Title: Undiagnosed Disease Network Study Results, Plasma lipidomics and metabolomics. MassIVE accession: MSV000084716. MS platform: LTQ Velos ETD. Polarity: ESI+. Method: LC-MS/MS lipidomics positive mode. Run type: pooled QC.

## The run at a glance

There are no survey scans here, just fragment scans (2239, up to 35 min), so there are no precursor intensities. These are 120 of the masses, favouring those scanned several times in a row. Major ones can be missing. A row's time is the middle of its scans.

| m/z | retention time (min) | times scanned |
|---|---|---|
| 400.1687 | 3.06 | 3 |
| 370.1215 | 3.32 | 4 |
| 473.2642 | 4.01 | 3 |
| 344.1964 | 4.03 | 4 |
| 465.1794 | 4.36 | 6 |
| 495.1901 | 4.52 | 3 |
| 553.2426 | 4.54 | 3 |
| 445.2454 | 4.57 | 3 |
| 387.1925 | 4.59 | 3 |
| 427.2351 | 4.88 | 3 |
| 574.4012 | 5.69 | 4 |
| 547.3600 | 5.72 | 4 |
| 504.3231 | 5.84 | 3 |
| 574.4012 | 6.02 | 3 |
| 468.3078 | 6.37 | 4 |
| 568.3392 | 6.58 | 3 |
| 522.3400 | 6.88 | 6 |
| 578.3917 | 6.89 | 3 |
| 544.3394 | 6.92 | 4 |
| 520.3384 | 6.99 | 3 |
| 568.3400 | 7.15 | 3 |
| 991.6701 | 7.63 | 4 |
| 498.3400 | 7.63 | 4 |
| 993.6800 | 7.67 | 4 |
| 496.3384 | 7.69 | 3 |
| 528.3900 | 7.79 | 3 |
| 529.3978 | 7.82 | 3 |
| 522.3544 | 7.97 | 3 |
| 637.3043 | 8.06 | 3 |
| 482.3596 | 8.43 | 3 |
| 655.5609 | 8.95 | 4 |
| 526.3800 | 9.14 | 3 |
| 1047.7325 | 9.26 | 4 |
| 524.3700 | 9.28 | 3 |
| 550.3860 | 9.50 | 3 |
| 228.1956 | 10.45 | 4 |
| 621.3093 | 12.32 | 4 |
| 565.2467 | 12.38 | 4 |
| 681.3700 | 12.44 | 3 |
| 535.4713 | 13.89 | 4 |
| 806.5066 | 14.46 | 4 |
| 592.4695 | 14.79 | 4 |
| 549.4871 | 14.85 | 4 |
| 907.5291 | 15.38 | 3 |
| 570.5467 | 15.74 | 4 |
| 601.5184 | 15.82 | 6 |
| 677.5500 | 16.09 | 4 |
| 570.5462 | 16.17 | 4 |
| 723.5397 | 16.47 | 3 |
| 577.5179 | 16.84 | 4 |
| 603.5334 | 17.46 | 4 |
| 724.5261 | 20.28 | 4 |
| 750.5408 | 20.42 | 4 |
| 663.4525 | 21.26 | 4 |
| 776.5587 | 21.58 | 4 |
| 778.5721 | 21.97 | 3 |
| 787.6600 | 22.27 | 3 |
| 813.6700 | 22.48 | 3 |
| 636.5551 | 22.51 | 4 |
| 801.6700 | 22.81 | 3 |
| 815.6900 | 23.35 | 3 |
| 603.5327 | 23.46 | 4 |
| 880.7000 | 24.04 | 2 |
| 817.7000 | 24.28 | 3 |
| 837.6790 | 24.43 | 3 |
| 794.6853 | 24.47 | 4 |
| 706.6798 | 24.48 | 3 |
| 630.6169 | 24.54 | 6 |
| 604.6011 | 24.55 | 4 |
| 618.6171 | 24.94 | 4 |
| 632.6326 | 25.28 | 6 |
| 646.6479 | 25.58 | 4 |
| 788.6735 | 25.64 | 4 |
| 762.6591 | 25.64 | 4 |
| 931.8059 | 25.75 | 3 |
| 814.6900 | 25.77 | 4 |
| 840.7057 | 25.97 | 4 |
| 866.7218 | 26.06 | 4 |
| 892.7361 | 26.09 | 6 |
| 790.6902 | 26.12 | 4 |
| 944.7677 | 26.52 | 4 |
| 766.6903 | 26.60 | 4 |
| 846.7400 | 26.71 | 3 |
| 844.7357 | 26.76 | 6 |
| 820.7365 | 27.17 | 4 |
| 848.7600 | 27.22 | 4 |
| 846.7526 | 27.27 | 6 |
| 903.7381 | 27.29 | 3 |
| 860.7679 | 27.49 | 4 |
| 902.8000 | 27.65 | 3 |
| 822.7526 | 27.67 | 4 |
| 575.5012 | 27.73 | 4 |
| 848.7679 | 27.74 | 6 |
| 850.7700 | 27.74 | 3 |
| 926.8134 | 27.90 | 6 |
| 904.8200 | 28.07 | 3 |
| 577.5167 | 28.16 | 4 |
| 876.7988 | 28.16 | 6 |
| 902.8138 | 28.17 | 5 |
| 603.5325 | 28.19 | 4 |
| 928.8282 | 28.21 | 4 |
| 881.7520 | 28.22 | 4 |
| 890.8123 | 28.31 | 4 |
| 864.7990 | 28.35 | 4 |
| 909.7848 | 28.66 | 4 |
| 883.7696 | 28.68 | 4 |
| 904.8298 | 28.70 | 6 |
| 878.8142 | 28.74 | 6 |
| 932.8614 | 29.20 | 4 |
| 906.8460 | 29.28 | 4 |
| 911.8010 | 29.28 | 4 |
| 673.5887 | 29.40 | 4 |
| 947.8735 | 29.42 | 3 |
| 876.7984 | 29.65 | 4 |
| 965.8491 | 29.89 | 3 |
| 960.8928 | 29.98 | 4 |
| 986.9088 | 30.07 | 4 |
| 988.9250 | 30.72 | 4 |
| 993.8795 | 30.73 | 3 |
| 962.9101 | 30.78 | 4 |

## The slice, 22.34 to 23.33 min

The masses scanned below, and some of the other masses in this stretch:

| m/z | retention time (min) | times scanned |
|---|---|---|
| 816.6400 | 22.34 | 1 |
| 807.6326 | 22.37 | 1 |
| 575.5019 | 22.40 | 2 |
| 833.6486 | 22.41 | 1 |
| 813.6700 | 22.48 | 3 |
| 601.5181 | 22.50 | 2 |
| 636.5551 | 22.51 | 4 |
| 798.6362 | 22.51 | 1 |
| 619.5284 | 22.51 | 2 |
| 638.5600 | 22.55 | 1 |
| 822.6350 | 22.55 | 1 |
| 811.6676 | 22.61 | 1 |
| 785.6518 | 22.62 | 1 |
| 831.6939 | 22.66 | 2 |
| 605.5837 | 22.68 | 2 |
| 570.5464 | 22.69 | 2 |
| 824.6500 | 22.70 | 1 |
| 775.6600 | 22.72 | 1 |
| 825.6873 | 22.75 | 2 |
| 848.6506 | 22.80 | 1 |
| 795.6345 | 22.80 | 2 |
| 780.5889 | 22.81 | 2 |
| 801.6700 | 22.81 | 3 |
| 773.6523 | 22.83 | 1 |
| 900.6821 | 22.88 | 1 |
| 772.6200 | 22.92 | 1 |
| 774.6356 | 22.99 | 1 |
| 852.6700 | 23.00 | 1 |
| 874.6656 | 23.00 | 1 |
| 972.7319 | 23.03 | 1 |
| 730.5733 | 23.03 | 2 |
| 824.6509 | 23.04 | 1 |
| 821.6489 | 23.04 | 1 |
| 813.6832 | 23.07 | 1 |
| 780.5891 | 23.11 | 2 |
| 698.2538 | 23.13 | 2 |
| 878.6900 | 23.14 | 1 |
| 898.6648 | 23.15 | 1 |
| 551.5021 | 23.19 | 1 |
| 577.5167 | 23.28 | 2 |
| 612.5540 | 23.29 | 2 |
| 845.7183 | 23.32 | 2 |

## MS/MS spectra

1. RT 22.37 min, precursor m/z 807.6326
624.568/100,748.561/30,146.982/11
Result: A weak lead: SM 40:2;O2, C45H89N2O6P, [M+Na]+.
Peak formulas, by exact mass: 146.982: C2H5NaO4P+ | 624.568: C40H75NNaO2+ (loss of C5H14NO4P) | 748.561: C42H80NNaO6P+ (loss of C3H9N)

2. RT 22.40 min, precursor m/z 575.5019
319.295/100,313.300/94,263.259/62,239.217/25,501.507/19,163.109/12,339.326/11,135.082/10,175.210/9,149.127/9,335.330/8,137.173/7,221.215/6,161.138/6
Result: Tentative composition C37H67O4+. Much of the strong signal is not assigned to this ion.

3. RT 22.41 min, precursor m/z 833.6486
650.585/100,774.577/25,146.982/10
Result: C47H91N2NaO6P+; most likely C47H91N2O6P as [M+Na]+. No structure assigned.
Peak formulas, by exact mass: 146.982: C2H5NaO4P+ | 774.577: C44H82NNaO6P+ (loss of C3H9N)

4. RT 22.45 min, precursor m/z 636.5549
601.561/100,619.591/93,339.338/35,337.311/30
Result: Tentative composition C39H74NO5+. A better scan would help confirm this. Much of the strong signal is not assigned to this ion.

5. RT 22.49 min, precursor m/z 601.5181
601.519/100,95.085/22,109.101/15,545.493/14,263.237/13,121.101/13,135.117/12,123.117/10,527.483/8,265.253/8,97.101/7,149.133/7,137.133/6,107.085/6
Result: Tentative composition C39H69O4+.
Peak formulas, by exact mass: 95.085: C7H11+ | 97.101: C7H13+ | 107.085: C8H11+ | 109.101: C8H13+ | 121.101: C9H13+ | 123.117: C9H15+ | 135.117: C10H15+ | 137.133: C10H17+ | 149.133: C11H17+ | 263.237: C18H31O+ | 265.253: C18H33O+ | 527.483: C36H63O2+ (loss of C3H6O2) | 545.493: C36H65O3+ (loss of C3H4O) | 601.519: C39H69O4+ precursor

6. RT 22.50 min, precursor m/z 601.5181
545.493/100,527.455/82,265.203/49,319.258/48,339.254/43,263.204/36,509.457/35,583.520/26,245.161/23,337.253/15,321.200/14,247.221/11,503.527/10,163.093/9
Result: Tentative composition C39H69O4+. A better scan would help confirm this. Much of the strong signal is not assigned to this ion.

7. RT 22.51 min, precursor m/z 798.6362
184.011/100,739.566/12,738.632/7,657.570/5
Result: Tentative composition C46H89NO7P+. A better scan would help confirm this. Much of the strong signal is not assigned to this ion.

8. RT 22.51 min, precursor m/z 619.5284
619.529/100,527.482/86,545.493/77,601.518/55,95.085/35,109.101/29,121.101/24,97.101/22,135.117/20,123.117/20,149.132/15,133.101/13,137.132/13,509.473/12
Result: C39H71O5+; most likely C39H70O5 as [M+H]+. No structure assigned.
Peak formulas, by exact mass: 95.085: C7H11+ | 97.101: C7H13+ | 109.101: C8H13+ | 121.101: C9H13+ | 123.117: C9H15+ | 133.101: C10H13+ | 135.117: C10H15+ | 137.132: C10H17+ | 149.132: C11H17+ | 509.473: C36H61O+ | 527.482: C36H63O2+ (loss of C3H8O3) | 545.493: C36H65O3+ (loss of C3H6O2) | 601.518: C39H69O4+ (loss of H2O) | 619.529: C39H71O5+ precursor

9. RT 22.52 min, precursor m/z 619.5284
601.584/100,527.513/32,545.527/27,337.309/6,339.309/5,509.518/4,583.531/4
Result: Likely inorganic or metal-containing ion.

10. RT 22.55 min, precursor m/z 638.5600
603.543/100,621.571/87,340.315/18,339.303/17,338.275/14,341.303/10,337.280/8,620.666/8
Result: Tentative composition C39H74NO5+. The selected precursor is its M+2 isotope peak.

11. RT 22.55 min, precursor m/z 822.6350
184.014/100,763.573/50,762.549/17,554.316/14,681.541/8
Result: Tentative composition C48H89NO7P+. A better scan would help confirm this.

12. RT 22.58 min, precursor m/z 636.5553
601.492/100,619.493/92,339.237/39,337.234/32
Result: Elutes with scan 8, and together they fit one molecule, C39H70O5, as [M+H]+ there and [M+NH4]+ here. The ion is then C39H74NO5+.

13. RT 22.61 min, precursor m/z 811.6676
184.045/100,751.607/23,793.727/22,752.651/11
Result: Tentative composition C47H92N2O6P+. A better scan would help confirm this.

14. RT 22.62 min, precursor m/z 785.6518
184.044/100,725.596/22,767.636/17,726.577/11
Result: Likely the lipid SM 40:2;O2 (C45H89N2O6P, [M+H]+).
Peak formulas, by exact mass: 725.596: C42H82N2O5P+ (loss of C3H8O) | 726.577: C42H81NO6P+ (loss of C3H9N)

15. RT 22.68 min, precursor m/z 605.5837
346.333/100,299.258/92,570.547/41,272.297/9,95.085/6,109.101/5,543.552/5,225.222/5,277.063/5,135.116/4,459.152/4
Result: Precursor loses H2O + NH3 to 570.547. Low-mass fragments fit 109.101 C8H13+, 95.085 C7H11+.

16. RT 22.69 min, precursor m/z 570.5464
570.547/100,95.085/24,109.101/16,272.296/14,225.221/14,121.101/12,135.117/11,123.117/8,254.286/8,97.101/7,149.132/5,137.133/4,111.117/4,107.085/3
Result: Tentative composition C35H72NO4+. A better scan would help confirm this.
Peak formulas, by exact mass: 95.085: C7H11+ | 97.101: C7H13+ | 107.085: C8H11+ | 109.101: C8H13+ | 111.117: C8H15+ | 121.101: C9H13+ | 123.117: C9H15+ | 135.117: C10H15+ | 137.133: C10H17+ | 149.132: C11H17+ | 225.221: C15H29O+ | 570.547: C35H72NO4+ precursor

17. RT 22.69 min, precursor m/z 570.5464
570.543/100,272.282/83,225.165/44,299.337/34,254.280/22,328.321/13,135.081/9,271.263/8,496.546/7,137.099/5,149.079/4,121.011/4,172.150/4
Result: Tentative composition C35H72NO4+. A better scan would help confirm this.

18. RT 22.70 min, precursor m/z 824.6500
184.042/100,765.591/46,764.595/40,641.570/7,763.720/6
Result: Composition C48H91NO7P+; not identified further. A better scan would help confirm this. Much of the strong signal is not assigned to this ion.

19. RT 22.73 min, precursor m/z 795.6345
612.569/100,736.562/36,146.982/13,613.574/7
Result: C44H89N2NaO6P+; most likely C44H89N2O6P as [M+Na]+. No structure assigned.
Peak formulas, by exact mass: 146.982: C2H5NaO4P+ | 736.562: C41H80NNaO6P+ (loss of C3H9N)

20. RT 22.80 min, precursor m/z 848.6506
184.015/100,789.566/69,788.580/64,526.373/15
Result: Tentative composition C50H91NO7P+. A better scan would help confirm this.

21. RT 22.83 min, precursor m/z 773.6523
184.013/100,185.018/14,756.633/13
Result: Comes out with scan 19, and the two masses fit one molecule, C44H89N2O6P, as [M+Na]+ there and [M+H]+ here. So this ion is probably C44H90N2O6P+.

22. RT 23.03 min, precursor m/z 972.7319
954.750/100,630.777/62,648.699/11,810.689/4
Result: Tentative composition C54H102NO13+. A better scan would help confirm this. Much of the strong signal is not assigned to this ion.

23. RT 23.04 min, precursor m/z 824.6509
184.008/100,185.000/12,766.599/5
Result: Tentative composition C48H91NO7P+. A better scan would help confirm this.

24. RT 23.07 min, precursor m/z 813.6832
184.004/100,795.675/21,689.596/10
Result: Composition C47H94N2O6P+; not identified further. A better scan would help confirm this.

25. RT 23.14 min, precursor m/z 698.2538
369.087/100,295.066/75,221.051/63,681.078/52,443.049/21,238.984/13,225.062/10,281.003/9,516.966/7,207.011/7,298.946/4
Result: Likely siloxane background ion. A better scan would help confirm this.

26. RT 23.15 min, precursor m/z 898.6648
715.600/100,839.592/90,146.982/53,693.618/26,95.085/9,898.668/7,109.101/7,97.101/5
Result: A weak lead: PC O-44:6, C52H94NO7P, [M+Na]+.
Peak formulas, by exact mass: 95.085: C7H11+ | 97.101: C7H13+ | 109.101: C8H13+ | 146.982: C2H5NaO4P+ | 839.592: C49H85NaO7P+ (loss of C3H9N) | 898.668: C52H94NNaO7P+ precursor

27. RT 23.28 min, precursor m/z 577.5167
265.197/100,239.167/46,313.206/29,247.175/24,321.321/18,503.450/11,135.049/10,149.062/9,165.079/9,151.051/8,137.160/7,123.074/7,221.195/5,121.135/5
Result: Composition C37H69O4+; not identified further. A better scan would help confirm this.

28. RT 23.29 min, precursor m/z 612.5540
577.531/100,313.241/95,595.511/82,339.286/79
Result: Composition C37H74NO5+; not identified further. A better scan would help confirm this.

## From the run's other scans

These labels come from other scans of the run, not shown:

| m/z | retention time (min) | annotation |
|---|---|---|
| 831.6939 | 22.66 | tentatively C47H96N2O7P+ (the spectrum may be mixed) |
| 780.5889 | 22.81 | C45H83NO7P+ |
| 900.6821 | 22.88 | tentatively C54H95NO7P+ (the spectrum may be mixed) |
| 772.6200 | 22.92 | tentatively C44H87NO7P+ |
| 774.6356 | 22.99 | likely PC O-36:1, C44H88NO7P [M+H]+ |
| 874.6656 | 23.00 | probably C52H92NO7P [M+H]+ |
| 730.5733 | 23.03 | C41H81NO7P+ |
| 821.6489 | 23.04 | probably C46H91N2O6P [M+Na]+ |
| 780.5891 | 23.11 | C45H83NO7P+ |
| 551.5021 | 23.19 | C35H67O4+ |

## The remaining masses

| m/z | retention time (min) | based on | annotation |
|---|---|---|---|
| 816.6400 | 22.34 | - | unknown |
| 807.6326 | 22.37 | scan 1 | tentatively SM 40:2;O2, C45H89N2O6P [M+Na]+ |
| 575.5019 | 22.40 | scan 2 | tentatively C37H67O4+ (the spectrum may be mixed) |
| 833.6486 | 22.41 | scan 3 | probably C47H91N2O6P [M+Na]+ |
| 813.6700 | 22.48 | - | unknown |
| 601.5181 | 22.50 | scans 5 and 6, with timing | probably [M+H-H2O]+ of the molecule that gives 619.5284 (C39H70O5) |
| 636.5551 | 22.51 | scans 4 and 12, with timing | probably [M+NH4]+ of the molecule that gives 619.5284 (C39H70O5) |
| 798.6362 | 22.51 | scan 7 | tentatively C46H89NO7P+ (the spectrum may be mixed) |
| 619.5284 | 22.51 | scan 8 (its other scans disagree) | probably C39H70O5 [M+H]+ |
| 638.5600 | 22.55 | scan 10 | perhaps an isotope peak of C39H74NO5+ |
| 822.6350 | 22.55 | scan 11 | tentatively C48H89NO7P+ |
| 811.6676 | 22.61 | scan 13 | tentatively C47H92N2O6P+ |
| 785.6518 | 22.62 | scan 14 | likely SM 40:2;O2, C45H89N2O6P [M+H]+ |
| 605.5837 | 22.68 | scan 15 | unknown |
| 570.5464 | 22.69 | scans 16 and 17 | tentatively C35H72NO4+ |
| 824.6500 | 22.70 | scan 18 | probably C48H91NO7P+ (the spectrum may be mixed) |
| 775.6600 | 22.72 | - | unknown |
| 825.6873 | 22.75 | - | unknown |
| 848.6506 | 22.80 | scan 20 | tentatively C50H91NO7P+ |
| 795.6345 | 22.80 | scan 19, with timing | probably [M+Na]+ of the molecule that gives 773.6523 (C44H89N2O6P) |
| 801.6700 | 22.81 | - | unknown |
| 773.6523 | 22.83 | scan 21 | probably C44H89N2O6P [M+H]+ |
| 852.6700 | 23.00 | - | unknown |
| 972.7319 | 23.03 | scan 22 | tentatively C54H102NO13+ (the spectrum may be mixed) |
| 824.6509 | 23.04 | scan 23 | tentatively C48H91NO7P+ |
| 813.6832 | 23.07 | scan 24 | probably C47H94N2O6P+ |
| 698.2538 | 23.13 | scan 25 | probably a siloxane background ion |
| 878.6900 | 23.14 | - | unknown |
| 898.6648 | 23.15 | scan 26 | tentatively PC O-44:6, C52H94NO7P [M+Na]+ |
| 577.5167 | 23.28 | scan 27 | probably C37H69O4+ |
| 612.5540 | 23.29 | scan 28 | probably C37H74NO5+ |
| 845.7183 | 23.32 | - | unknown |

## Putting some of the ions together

- At 22.51 min, 3 masses probably come from one molecule, C39H70O5: 619.5284 [M+H]+, 636.5551 [M+NH4]+ and 601.5181 [M+H-H2O]+.
- At 22.83 min, 2 masses probably come from one molecule, C44H89N2O6P: 773.6523 [M+H]+ and 795.6345 [M+Na]+.